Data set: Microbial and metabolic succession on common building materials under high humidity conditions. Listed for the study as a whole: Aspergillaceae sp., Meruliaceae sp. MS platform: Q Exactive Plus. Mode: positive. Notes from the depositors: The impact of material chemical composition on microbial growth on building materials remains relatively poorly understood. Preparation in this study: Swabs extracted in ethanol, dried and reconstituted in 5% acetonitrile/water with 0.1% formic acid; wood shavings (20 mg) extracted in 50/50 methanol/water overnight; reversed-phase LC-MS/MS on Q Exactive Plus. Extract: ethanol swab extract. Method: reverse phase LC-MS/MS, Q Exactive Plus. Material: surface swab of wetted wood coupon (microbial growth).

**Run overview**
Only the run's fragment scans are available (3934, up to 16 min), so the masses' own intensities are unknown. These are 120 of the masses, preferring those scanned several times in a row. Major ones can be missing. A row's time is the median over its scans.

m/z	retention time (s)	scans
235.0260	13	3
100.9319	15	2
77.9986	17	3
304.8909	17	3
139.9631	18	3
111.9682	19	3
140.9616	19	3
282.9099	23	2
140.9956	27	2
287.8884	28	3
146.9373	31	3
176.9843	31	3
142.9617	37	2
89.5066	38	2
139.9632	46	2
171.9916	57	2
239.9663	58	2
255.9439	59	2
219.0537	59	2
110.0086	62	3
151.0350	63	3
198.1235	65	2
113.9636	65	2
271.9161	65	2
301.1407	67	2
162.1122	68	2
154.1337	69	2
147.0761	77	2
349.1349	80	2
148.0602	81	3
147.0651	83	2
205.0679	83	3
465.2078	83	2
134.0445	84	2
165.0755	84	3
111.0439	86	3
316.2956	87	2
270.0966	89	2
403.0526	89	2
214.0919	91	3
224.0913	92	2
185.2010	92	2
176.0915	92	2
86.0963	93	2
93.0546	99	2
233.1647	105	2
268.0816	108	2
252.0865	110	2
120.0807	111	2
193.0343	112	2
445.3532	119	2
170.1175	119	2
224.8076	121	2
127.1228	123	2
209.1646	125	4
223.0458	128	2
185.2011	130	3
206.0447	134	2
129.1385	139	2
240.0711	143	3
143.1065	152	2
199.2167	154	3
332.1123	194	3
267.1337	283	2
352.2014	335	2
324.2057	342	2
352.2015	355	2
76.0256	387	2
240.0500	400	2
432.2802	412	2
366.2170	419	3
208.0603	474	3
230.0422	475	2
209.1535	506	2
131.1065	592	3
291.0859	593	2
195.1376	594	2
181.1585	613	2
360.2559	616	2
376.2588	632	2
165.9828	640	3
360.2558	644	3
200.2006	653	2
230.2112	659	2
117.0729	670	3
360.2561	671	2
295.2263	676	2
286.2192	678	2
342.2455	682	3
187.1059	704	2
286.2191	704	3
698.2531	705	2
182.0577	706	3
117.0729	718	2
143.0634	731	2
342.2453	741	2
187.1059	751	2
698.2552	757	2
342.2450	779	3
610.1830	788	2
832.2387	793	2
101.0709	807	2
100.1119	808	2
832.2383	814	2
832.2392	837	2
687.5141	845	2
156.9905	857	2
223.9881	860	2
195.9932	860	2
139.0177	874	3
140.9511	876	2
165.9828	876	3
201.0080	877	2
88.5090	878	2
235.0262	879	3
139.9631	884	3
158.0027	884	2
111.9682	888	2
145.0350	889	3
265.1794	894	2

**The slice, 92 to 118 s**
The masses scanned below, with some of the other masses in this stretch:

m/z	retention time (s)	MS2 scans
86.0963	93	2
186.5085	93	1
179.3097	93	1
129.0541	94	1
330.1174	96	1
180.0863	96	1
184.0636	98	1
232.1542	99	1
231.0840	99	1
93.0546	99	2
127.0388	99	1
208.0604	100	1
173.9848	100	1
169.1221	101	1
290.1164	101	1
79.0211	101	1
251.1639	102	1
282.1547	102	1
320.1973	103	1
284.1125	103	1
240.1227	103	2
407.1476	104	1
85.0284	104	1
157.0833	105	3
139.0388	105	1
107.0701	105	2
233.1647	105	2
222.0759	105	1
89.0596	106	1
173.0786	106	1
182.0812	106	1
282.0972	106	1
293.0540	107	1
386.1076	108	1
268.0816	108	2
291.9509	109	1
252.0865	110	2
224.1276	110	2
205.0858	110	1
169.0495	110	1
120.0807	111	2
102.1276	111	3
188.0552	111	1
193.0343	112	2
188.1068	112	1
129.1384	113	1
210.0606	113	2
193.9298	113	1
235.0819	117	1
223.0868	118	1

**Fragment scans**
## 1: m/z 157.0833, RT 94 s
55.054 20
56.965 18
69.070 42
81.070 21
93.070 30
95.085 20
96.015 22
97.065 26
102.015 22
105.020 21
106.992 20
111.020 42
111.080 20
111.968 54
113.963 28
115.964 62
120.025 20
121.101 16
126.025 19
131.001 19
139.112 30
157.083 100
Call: Tentative composition C6H14NaO3+. A better scan would help confirm this. Some main peaks are unassigned, so the spectrum may be mixed.

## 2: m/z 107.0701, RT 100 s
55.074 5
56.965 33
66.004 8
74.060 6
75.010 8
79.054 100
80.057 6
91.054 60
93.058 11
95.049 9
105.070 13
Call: The ion is C4H11O3+. Some main peaks are unassigned, so the spectrum may be mixed.

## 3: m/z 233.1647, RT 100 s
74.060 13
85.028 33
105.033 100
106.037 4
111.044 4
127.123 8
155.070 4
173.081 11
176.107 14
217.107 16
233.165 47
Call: Ion C14H21N2O+, likely [M+H]+ of C14H20N2O; structure open. Confidence 0.99. Likely class: Benzene and substituted derivatives.

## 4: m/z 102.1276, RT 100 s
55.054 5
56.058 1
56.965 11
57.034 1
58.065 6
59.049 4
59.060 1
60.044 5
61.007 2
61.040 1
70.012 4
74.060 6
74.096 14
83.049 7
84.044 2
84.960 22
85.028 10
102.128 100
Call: The ion is C6H16N+.

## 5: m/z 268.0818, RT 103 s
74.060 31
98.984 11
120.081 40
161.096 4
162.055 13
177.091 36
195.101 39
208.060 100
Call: Tentative composition C12H14NO6+. A better scan would help confirm this. Confidence 0.74.
Ranked candidates for C12H13NO6 [M+H]+: O=C(O)CCc1cc(O)c2n(c1=O)C(C(=O)O)CC2 12%; none of these 88%

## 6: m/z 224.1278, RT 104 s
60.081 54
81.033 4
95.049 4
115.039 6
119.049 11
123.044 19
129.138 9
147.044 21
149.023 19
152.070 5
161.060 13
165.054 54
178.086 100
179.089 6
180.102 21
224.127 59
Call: The ion is C12H18NO3+. Confidence 1.00.

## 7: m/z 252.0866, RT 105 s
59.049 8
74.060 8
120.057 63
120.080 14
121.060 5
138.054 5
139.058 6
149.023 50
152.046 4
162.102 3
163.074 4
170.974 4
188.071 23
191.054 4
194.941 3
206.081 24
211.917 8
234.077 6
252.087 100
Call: Ion C12H14NO5+, likely [M+H]+ of C12H13NO5; structure open. Confidence 0.72.

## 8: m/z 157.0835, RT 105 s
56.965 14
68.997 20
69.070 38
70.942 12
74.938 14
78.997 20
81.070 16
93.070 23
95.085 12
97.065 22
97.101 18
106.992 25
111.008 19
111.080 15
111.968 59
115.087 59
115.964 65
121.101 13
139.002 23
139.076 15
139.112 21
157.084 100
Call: Tentative composition C6H14NaO3+. A better scan would help confirm this. Some main peaks are unassigned, so the spectrum may be mixed.

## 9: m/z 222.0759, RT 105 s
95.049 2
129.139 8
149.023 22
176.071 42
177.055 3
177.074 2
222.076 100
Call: Ion C11H12NO4+, likely [M+H]+ of C11H11NO4; structure open. Confidence 0.82.

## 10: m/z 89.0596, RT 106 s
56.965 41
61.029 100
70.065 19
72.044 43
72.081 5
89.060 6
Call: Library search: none. Formula: undetermined. Mass differences fit C2H4 to 61.029. Small ions: 61.029 C2H5O2+.

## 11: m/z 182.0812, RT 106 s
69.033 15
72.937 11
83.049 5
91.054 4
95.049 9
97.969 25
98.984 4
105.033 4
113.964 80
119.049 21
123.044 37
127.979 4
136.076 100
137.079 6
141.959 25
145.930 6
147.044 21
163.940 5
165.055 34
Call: Tyrosine, NC(Cc1ccc(O)cc1)C(=O)O; C9H11NO3, [M+H]+. No standard was run. Confidence 0.91. Likely class: Carboxylic acids and derivatives.
Ranked candidates for C9H11NO3 [M+H]+: Tyrosine, NC(Cc1ccc(O)cc1)C(=O)O 91%; none of these 9%

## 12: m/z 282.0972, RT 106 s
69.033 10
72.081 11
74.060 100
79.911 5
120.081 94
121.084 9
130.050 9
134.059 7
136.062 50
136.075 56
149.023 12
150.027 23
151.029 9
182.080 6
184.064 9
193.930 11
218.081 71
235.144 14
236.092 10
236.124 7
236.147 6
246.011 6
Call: Tentative composition C13H16NO6+. Confidence 0.61.

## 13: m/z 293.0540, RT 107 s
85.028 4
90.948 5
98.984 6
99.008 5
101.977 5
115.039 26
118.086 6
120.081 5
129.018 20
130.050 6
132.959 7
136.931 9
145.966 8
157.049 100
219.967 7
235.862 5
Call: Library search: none. Formula: undetermined. Small ions: 157.049 C7H9O4+, 130.050 C5H8NO3+, 129.018 C5H5O4+, 118.086 C5H12NO2+, 115.039 C5H7O3+.

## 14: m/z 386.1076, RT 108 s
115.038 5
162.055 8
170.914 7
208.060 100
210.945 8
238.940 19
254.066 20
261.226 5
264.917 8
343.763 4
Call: Tentative composition C16H20NO10+. Confidence 0.74.

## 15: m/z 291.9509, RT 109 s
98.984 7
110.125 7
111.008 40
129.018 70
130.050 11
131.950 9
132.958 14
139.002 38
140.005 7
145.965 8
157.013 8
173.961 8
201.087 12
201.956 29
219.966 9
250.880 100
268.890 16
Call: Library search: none. Formula: undetermined.

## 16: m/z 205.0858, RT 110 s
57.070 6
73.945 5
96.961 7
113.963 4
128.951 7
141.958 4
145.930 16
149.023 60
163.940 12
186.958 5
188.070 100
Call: Tentative composition C12H13O3+. Some main peaks are unassigned, so the spectrum may be mixed.

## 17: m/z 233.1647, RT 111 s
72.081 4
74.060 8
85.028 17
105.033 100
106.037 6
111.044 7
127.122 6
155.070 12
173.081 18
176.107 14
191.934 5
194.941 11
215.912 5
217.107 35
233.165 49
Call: Ion C14H21N2O+, likely [M+H]+ of C14H20N2O; structure open. Confidence 0.97. Likely class: Benzene and substituted derivatives.

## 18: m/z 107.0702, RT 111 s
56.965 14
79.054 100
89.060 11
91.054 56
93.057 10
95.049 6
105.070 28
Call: The ion is C4H11O3+. Some main peaks are unassigned, so the spectrum may be mixed.

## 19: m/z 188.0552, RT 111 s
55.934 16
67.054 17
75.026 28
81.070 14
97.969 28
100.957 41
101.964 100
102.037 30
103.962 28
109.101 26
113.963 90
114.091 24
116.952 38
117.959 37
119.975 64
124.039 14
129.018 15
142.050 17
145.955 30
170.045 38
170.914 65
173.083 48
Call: The ion is C7H10NO5+. A better scan would help confirm this. Some main peaks are unassigned, so the spectrum may be mixed.

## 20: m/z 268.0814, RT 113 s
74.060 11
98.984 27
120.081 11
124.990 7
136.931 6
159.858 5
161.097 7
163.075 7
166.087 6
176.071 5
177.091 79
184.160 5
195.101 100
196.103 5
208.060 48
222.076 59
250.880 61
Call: Ion C12H14NO6+, likely [M+H]+ of C12H13NO6; structure open. Confidence 0.89.

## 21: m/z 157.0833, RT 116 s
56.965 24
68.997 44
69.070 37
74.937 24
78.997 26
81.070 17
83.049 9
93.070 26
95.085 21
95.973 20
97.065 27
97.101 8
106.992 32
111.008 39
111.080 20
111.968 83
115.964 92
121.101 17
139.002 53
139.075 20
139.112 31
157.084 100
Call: Tentative composition C6H14NaO3+. A better scan would help confirm this. Some main peaks are unassigned, so the spectrum may be mixed.

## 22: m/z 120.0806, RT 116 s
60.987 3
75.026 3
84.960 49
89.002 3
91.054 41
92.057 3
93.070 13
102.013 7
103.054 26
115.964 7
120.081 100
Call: The ion is C8H10N+. Confidence 0.99.

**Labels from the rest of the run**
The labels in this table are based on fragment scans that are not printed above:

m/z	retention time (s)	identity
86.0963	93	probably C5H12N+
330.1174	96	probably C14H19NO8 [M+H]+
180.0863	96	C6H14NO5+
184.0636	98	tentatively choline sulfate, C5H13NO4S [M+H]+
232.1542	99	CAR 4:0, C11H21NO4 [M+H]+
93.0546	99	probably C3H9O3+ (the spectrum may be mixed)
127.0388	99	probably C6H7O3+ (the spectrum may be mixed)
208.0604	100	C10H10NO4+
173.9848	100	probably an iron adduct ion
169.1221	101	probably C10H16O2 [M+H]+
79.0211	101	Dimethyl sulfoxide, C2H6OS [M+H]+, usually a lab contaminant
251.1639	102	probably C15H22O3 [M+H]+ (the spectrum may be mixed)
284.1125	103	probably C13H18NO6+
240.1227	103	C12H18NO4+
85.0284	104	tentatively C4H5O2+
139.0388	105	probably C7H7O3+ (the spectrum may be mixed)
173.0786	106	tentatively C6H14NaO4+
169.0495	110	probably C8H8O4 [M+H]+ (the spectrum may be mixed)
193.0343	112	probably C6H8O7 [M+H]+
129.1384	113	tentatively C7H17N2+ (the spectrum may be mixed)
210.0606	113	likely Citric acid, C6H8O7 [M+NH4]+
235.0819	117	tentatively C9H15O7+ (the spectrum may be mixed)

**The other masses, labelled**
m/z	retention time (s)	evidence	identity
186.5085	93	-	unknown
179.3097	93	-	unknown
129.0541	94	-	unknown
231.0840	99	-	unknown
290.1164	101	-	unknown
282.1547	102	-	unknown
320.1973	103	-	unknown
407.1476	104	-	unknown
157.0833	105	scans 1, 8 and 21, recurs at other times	tentatively C6H14NaO3+ (the spectrum may be mixed) (perhaps background, or a peak's tail)
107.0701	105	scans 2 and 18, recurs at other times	probably C4H11O3+ (the spectrum may be mixed) (perhaps background, or a peak's tail)
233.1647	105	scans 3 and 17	probably C14H20N2O [M+H]+
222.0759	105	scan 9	probably C11H11NO4 [M+H]+
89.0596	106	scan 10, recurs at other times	unknown (perhaps background, or a peak's tail)
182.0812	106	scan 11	Tyrosine, C9H11NO3 [M+H]+
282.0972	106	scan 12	tentatively C13H16NO6+
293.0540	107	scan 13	unknown
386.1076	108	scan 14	tentatively C16H20NO10+
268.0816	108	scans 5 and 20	probably C12H13NO6 [M+H]+
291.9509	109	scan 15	unknown
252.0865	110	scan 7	probably C12H13NO5 [M+H]+
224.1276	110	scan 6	C12H18NO3+
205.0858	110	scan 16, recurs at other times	tentatively C12H13O3+ (the spectrum may be mixed) (perhaps background, or a peak's tail)
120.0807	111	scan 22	C8H10N+
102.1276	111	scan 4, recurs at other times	probably C6H16N+ (perhaps background, or a peak's tail)
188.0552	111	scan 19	probably C7H10NO5+ (the spectrum may be mixed)
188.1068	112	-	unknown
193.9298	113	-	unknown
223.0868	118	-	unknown